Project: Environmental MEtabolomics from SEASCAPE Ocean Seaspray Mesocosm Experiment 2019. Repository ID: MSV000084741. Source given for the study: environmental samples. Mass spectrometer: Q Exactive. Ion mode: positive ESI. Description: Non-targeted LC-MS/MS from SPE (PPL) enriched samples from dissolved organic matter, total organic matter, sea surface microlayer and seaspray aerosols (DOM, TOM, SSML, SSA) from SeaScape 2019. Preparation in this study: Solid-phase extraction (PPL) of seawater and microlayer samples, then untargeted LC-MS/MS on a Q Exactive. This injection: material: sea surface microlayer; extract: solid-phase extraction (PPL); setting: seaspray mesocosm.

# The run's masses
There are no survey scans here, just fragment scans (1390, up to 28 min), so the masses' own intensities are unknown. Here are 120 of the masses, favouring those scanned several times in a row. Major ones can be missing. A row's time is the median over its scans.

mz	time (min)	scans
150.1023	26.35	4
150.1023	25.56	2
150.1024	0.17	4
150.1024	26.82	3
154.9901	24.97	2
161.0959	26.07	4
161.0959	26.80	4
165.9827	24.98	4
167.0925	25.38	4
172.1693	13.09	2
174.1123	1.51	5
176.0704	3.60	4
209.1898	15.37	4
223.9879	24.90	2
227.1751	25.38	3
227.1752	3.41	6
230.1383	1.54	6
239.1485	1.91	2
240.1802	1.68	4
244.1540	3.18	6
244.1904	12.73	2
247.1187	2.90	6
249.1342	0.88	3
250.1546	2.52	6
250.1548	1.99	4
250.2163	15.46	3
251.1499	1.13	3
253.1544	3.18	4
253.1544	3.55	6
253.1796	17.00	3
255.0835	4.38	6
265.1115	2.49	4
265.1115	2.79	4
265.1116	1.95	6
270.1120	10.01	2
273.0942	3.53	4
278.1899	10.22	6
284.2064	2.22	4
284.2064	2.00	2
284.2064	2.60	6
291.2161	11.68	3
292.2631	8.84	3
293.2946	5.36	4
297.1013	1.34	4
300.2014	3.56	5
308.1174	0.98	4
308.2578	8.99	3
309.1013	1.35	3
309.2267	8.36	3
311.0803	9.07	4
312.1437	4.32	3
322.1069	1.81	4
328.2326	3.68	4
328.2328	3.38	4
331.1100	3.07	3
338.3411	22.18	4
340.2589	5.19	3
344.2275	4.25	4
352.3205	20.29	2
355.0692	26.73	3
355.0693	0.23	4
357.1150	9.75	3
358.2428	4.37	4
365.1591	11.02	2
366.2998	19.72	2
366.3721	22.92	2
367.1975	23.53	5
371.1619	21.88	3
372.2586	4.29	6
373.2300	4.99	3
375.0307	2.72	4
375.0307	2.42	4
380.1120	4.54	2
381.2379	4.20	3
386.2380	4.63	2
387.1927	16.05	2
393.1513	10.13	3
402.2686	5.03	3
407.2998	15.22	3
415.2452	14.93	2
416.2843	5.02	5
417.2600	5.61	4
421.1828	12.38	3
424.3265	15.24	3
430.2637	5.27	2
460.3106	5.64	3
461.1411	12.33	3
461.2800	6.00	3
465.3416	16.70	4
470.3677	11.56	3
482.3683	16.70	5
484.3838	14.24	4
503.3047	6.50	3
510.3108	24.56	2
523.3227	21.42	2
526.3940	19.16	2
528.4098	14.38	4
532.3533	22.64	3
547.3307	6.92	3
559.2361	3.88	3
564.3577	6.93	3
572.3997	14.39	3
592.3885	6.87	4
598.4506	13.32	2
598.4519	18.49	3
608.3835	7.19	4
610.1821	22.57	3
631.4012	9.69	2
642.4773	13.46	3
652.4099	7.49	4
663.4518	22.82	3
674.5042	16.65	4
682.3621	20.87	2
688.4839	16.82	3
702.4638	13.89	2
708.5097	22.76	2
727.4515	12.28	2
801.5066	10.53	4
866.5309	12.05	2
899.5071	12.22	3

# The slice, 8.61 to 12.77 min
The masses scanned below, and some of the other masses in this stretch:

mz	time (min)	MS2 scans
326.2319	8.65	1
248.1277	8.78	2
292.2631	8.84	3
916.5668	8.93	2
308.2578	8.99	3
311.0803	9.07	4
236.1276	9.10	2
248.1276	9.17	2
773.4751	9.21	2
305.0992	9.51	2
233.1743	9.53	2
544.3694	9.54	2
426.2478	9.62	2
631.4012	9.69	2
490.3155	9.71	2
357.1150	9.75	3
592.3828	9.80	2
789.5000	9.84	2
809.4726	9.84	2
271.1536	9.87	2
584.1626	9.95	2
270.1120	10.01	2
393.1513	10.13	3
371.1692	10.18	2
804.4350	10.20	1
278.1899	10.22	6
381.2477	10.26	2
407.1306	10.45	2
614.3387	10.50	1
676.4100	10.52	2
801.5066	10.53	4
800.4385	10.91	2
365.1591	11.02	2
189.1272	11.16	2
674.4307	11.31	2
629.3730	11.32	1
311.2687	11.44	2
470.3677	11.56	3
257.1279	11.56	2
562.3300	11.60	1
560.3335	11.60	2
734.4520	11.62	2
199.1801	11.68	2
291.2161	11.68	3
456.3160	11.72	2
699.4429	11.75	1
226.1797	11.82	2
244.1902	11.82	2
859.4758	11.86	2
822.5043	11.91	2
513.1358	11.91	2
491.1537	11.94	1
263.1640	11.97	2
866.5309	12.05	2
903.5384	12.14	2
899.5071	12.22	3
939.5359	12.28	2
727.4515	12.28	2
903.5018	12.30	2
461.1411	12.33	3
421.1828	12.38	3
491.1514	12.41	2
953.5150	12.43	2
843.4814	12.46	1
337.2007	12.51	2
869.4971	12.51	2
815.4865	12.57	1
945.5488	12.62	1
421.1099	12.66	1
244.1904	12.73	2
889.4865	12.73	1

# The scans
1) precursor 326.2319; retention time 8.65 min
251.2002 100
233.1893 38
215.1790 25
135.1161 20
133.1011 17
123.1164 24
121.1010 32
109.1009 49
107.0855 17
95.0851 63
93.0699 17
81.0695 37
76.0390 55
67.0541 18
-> Tentatively the lipid FA 16:2;O amide of glycine (C18H31NO4, [M+H]+).
Fragment ions:
m/z 67.0541 C5H7+
m/z 76.0390 C2H6NO2+
m/z 81.0695 C6H9+
m/z 93.0699 C7H9+
m/z 95.0851 C7H11+
m/z 107.0855 C8H11+
m/z 109.1009 C8H13+
m/z 121.1010 C9H13+
m/z 123.1164 C9H15+
m/z 133.1011 C10H13+
m/z 135.1161 C10H15+
m/z 215.1790 C16H23+
m/z 233.1893 C16H25O+ loss of C2H7NO3
m/z 251.2002 C16H27O2+ loss of C2H5NO2

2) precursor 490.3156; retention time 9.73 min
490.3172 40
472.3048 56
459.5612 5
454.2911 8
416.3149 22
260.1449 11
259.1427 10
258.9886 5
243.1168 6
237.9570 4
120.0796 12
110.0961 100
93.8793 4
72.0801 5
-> Composition C28H44NO6+; not identified further. This scan alone may not settle the call.
Candidates for C28H43NO6 [M+H]+, with the chance of each:
0.13 Borrelidin, CC1CC(C)CC(C)C(O)C(C#N)=CC=CCC(C2CCCC2C(=O)O)OC(=O)CC(O)C(C)C1
0.87 other
Fragment ions:
m/z 72.0801 C4H10N+
m/z 110.0961 C7H12N+
m/z 120.0796 C8H10N+
m/z 243.1168 C19H15+
m/z 416.3149 C26H42NO3+ loss of C2H2O3
m/z 472.3048 C28H42NO5+ loss of H2O
m/z 490.3172 C28H44NO6+ precursor

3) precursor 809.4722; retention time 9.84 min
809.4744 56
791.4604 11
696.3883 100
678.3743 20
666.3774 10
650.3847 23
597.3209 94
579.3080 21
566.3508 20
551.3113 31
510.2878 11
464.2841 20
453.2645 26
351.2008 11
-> Ion formula probably C42H65N8O6S+.
Fragment ions:
m/z 666.3774 C35H52N7O4S+
m/z 696.3883 C36H54N7O5S+
m/z 791.4604 C42H63N8O5S+ loss of H2O
m/z 809.4744 C42H65N8O6S+ precursor

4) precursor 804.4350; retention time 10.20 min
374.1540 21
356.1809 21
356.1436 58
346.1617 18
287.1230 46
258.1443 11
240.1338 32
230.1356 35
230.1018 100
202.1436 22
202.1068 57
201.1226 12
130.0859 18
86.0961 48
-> Small ions: 130.0859 C6H12NO2+, 86.0961 C5H12N+. No confident formula. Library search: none.

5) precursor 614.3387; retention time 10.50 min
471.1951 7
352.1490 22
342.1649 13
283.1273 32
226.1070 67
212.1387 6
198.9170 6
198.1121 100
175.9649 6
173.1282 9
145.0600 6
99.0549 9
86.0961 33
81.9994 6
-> Ion formula probably C28H48N5O10+.
Fragment ions:
m/z 86.0961 C5H12N+
m/z 99.0549 C4H7N2O+
m/z 145.0600 C5H9N2O3+
m/z 173.1282 C8H17N2O2+
m/z 198.1121 C10H16NO3+
m/z 212.1387 C10H18N3O2+
m/z 226.1070 C11H16NO4+
m/z 283.1273 C13H19N2O5+
m/z 342.1649 C15H24N3O6+
m/z 352.1490 C16H22N3O6+
m/z 471.1951 C21H31N2O10+

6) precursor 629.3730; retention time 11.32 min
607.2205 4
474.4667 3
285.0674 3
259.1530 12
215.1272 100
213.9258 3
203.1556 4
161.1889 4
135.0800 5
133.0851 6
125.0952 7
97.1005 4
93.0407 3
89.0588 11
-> C29H57O14+; most likely C29H56O14 as [M+H]+. No structure assigned.
Candidates for C29H56O14 [M+H]+, with the chance of each:
0.14 O=C(O)CCCCCCCC(=O)OCCOCCOCCOCCOCCOCCOCCOCCOCCOCCO (in silico)
0.03 O=C(CCCCCCCC(=O)OCCOCCOCCOCCOCCO)OCCOCCOCCOCCOCCO (in silico)
0.03 O=C(CCCCCCCC(=O)OCCOCCOCCOCCOCCOCCO)OCCOCCOCCOCCO (in silico)
0.80 other
Fragment ions:
m/z 89.0588 C4H9O2+
m/z 125.0952 C8H13O+
m/z 133.0851 C6H13O3+
m/z 135.0800 C9H11O+
m/z 215.1272 C11H19O4+
m/z 259.1530 C13H23O5+

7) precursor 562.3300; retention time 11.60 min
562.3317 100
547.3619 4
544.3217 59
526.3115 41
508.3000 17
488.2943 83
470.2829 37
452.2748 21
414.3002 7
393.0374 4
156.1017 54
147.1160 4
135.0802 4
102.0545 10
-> Small ions: 156.1017 C8H14NO2+, 102.0545 C4H8NO2+. No confident formula. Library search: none.

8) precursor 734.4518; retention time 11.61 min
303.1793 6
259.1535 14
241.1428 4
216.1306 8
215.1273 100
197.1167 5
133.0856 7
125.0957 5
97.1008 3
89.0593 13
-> C33H68NO16+; most likely C33H64O16 as [M+NH4]+. No structure assigned.
Fragment ions:
m/z 89.0593 C4H9O2+
m/z 125.0957 C8H13O+
m/z 133.0856 C6H13O3+
m/z 197.1167 C11H17O3+
m/z 215.1273 C11H19O4+
m/z 241.1428 C13H21O4+
m/z 259.1535 C13H23O5+
m/z 303.1793 C15H27O6+

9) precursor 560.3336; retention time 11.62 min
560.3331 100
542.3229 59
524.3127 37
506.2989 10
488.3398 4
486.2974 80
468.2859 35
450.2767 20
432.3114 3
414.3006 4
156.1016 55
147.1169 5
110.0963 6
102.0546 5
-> Precursor loses H2O to 542.3229, 2 H2O to 524.3127. Tentative formulas, best first: C28H51NO8P+, score 0.80; C33H47NNaO5+, score 0.09; C30H46N3O7+, score 0.08. The first would be C28H50NO8P as [M+H]+. If C28H51NO8P+: fragments: 542.3229 C28H49NO7P+, 524.3127 C28H47NO6P+, 486.2974 C25H45NO6P+, 468.2859 C25H43NO5P+, 450.2767 C25H41NO4P+, 432.3114 C26H42NO4+, 414.3006 C26H40NO3+, 156.1016 C8H14NO2+, 147.1169 C11H15+, 110.0963 C7H12N+, 102.0546 C4H8NO2+. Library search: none.

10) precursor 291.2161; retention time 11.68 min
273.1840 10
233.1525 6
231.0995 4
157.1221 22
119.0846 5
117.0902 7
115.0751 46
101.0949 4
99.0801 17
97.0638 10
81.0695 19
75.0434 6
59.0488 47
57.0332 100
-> [M+H]+ of C15H30O5; a weak lead is C=CCOCC(C)OCC(C)OCC(C)OCC(C)O or something close to it.
Candidates for C15H30O5 [M+H]+, with the chance of each:
0.40 C=CCOCC(C)OCC(C)OCC(C)OCC(C)O
0.18 2-[2-[2-(2-prop-2-enoxypropoxy)propoxy]propoxy]propan-1-ol, C=CCOC(C)COC(C)COC(C)COC(C)CO
0.42 other
Fragment ions:
m/z 57.0332 C3H5O+
m/z 59.0488 C3H7O+
m/z 75.0434 C3H7O2+
m/z 81.0695 C6H9+
m/z 97.0638 C6H9O+
m/z 99.0801 C6H11O+
m/z 115.0751 C6H11O2+
m/z 117.0902 C6H13O2+
m/z 119.0846 C9H11+
m/z 157.1221 C9H17O2+

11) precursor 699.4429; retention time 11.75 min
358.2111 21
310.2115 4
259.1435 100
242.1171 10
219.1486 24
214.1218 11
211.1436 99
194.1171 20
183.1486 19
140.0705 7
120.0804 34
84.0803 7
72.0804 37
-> Small ions: 140.0705 C7H10NO2+, 120.0804 C8H10N+, 84.0803 C5H10N+, 72.0804 C4H10N+. No confident formula. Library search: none.

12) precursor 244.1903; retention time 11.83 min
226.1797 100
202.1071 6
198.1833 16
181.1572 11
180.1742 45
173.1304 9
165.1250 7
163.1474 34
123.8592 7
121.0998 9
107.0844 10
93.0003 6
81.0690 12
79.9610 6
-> Likely N-Undecanoylglycine, CCCCCCCCCCC(=O)NCC(=O)O or a close isomer (C13H25NO3, [M+H]+). This scan alone may not settle the call.
Fragment ions:
m/z 81.0690 C6H9+
m/z 107.0844 C8H11+
m/z 163.1474 C12H19+
m/z 180.1742 C12H22N+ loss of CH2O2 + H2O
m/z 226.1797 C13H24NO2+ loss of H2O

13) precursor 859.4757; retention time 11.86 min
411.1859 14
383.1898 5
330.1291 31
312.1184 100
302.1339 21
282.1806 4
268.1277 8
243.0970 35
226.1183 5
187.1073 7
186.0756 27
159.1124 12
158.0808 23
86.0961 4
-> Small ions: 159.1124 C7H15N2O2+, 158.0808 C7H12NO3+. No confident formula. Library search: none.

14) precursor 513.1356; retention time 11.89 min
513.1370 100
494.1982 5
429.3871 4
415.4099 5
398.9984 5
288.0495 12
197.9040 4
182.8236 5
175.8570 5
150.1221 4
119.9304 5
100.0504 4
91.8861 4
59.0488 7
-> Ion formula probably C24H26NaO11+. This scan alone may not settle the call.

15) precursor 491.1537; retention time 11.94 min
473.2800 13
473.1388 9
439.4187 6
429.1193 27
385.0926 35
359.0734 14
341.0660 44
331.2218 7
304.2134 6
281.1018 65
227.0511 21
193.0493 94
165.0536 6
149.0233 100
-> [M+H]+ of C24H26O11; a weak lead is O=C(OCCO)c1ccc(C(=O)OCCOC(=O)c2ccc(C(=O)OCCOCCO)cc2)cc1 or something close to it. Likely class: Carboxylic acids and derivatives.
Candidates for C24H26O11 [M+H]+, with the chance of each:
0.24 O=C(OCCO)c1ccc(C(=O)OCCOC(=O)c2ccc(C(=O)OCCOCCO)cc2)cc1
0.76 other
Fragment ions:
m/z 149.0233 C8H5O3+
m/z 165.0536 C9H9O3+
m/z 193.0493 C10H9O4+
m/z 281.1018 C14H17O6+
m/z 341.0660 C18H13O7+

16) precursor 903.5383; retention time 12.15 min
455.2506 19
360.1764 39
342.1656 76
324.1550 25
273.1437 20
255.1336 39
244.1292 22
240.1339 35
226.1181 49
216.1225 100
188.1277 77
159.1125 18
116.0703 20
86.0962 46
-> Small ions: 159.1125 C7H15N2O2+, 116.0703 C5H10NO2+, 86.0962 C5H12N+. No confident formula. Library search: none.

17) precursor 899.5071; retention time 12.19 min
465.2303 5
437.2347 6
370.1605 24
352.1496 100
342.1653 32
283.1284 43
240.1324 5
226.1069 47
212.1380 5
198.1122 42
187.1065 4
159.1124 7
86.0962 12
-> Small ions: 159.1124 C7H15N2O2+, 86.0962 C5H12N+. No confident formula. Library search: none.

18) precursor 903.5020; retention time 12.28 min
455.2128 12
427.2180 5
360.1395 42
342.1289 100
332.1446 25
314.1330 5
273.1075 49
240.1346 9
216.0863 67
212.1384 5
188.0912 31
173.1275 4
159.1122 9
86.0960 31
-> Small ions: 159.1122 C7H15N2O2+, 86.0960 C5H12N+. No confident formula. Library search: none.

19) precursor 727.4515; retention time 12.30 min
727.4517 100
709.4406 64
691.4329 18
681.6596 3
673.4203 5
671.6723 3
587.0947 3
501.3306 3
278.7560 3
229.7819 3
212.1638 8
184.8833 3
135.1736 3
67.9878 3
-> Ion formula probably C41H63N2O9+.
Fragment ions:
m/z 212.1638 C12H22NO2+
m/z 501.3306 C29H45N2O5+
m/z 673.4203 C41H57N2O6+ loss of 3 H2O
m/z 691.4329 C41H59N2O7+ loss of 2 H2O
m/z 709.4406 C41H61N2O8+ loss of H2O
m/z 727.4517 C41H63N2O9+ precursor

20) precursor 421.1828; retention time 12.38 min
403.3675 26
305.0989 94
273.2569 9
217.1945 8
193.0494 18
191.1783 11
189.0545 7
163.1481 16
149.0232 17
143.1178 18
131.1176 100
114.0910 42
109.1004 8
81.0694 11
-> Small ions: 163.1481 C12H19+, 143.1178 C7H15N2O+, 131.1176 C6H15N2O+, 114.0910 C6H12NO+, 109.1004 C8H13+, 81.0694 C6H9+. Tentative formulas, best first: C18H25N6O6+, score 0.10. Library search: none.

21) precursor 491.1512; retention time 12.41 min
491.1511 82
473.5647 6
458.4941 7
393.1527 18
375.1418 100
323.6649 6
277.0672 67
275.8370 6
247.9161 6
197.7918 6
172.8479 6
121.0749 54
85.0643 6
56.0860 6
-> C22H28NaO11+; most likely C22H28O11 as [M+Na]+. No structure assigned. This scan alone may not settle the call.
Fragment ions:
m/z 85.0643 C5H9O+
m/z 277.0672 C12H14NaO6+
m/z 491.1511 C22H28NaO11+ precursor

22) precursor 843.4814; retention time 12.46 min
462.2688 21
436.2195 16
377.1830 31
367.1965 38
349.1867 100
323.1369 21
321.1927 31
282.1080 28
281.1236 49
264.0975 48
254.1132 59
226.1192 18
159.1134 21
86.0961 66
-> Small ions: 86.0961 C5H12N+. No confident formula. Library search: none.

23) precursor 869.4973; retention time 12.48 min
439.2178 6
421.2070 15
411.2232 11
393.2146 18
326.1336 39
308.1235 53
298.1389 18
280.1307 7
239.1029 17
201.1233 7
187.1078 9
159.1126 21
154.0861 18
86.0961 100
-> Small ions: 159.1126 C7H15N2O2+, 154.0861 C8H12NO2+, 86.0961 C5H12N+. No confident formula. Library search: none.

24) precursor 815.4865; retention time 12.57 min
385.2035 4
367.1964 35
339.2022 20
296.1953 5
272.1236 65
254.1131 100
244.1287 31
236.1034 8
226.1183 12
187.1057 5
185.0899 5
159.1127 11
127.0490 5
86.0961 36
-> Small ions: 159.1127 C7H15N2O2+, 86.0961 C5H12N+. No confident formula. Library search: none.

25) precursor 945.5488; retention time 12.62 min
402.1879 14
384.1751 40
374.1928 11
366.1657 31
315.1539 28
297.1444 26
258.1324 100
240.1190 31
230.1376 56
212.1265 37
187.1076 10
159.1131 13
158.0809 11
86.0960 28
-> Small ions: 158.0809 C7H12NO3+, 86.0960 C5H12N+. No confident formula. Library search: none.

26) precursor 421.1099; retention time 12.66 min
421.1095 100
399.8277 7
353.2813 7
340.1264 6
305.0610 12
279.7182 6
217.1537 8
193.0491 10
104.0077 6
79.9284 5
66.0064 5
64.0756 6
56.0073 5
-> Composition C18H22NaO10+; not identified further. This ion alone may not settle the call.

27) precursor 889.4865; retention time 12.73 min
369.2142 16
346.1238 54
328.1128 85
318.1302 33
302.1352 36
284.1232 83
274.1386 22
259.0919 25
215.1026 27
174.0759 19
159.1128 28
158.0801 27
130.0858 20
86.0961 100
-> Small ions: 159.1128 C7H15N2O2+, 130.0858 C6H12NO2+, 86.0961 C5H12N+. No confident formula. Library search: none.

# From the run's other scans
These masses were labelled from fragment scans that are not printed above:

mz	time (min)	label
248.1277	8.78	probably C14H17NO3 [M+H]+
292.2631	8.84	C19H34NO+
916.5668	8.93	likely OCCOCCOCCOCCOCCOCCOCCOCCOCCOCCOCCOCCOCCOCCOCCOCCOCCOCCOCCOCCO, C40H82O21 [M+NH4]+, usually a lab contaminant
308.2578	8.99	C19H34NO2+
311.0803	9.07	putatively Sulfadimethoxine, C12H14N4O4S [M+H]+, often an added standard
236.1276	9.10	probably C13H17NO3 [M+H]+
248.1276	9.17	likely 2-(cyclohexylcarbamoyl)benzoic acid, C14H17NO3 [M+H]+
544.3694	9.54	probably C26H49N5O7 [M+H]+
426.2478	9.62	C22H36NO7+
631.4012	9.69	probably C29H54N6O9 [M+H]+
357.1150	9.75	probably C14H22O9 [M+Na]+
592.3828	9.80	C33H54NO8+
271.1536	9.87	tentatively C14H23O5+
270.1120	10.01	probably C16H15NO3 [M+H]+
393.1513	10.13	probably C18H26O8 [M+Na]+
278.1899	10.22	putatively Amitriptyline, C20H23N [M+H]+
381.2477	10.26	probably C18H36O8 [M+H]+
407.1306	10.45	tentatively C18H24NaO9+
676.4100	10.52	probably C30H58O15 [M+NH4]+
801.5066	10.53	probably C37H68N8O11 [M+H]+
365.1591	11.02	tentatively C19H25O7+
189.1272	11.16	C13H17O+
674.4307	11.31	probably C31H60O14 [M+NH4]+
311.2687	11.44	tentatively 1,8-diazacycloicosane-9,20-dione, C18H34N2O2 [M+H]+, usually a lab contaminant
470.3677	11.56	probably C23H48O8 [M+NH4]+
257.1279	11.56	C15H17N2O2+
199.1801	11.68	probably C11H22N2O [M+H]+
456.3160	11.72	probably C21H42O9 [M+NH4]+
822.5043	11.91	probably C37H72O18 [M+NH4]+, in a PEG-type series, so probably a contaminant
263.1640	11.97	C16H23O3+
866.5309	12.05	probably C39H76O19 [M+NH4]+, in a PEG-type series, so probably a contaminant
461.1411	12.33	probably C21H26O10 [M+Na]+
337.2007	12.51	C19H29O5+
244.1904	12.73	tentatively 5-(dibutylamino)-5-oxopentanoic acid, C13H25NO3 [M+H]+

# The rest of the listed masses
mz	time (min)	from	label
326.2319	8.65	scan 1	tentatively FA 16:2;O amide of glycine, C18H31NO4 [M+H]+
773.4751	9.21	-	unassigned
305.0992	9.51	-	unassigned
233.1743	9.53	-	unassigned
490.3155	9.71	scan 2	probably C28H44NO6+
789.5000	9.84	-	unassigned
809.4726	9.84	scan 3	tentatively C42H65N8O6S+
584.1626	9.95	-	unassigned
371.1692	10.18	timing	probably [M+H]+ of the molecule that gives 393.1513 (C18H26O8)
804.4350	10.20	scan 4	unassigned
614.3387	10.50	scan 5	tentatively C28H48N5O10+
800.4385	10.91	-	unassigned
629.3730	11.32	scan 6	probably C29H56O14 [M+H]+
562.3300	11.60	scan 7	unassigned
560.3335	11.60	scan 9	unassigned
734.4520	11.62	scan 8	probably C33H64O16 [M+NH4]+, in a PEG-type series, so probably a contaminant
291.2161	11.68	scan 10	tentatively C=CCOCC(C)OCC(C)OCC(C)OCC(C)O or an isomer, C15H30O5 [M+H]+, usually a lab contaminant
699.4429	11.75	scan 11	unassigned
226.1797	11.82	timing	probably [M+H-H2O]+ of the molecule that gives 244.1902 (likely N-Undecanoylglycine or an isomer)
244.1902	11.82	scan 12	likely N-Undecanoylglycine or an isomer, C13H25NO3 [M+H]+
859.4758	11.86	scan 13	unassigned
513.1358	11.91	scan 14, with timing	probably [M+Na]+ of the molecule that gives 491.1537 (C24H26O11), usually a lab contaminant
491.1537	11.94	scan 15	tentatively O=C(OCCO)c1ccc(C(=O)OCCOC(=O)c2ccc(C(=O)OCCOCCO)cc2)cc1 or an isomer, C24H26O11 [M+H]+, usually a lab contaminant
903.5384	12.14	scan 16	unassigned
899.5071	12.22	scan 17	unassigned
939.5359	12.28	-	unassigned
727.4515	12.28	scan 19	tentatively C41H63N2O9+
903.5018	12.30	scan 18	unassigned
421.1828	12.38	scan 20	unassigned
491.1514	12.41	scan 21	probably C22H28O11 [M+Na]+
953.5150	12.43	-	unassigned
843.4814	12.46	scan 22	unassigned
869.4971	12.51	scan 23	unassigned
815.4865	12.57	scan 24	unassigned
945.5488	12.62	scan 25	unassigned
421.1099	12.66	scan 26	probably C18H22NaO10+
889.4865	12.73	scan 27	unassigned

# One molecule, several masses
- At 10.13 min, 2 masses probably come from one molecule, C18H26O8: 393.1513 [M+Na]+ and 371.1692 [M+H]+.
- At 11.82 min, 2 masses probably come from one molecule, likely N-Undecanoylglycine or an isomer (C13H25NO3): 244.1902 [M+H]+ and 226.1797 [M+H-H2O]+.
- At 11.94 min, 2 masses probably come from one molecule, tentatively O=C(OCCO)c1ccc(C(=O)OCCOC(=O)c2ccc(C(=O)OCCOCCO)cc2)cc1 or an isomer (C24H26O11), usually a lab contaminant: 491.1537 [M+H]+ and 513.1358 [M+Na]+.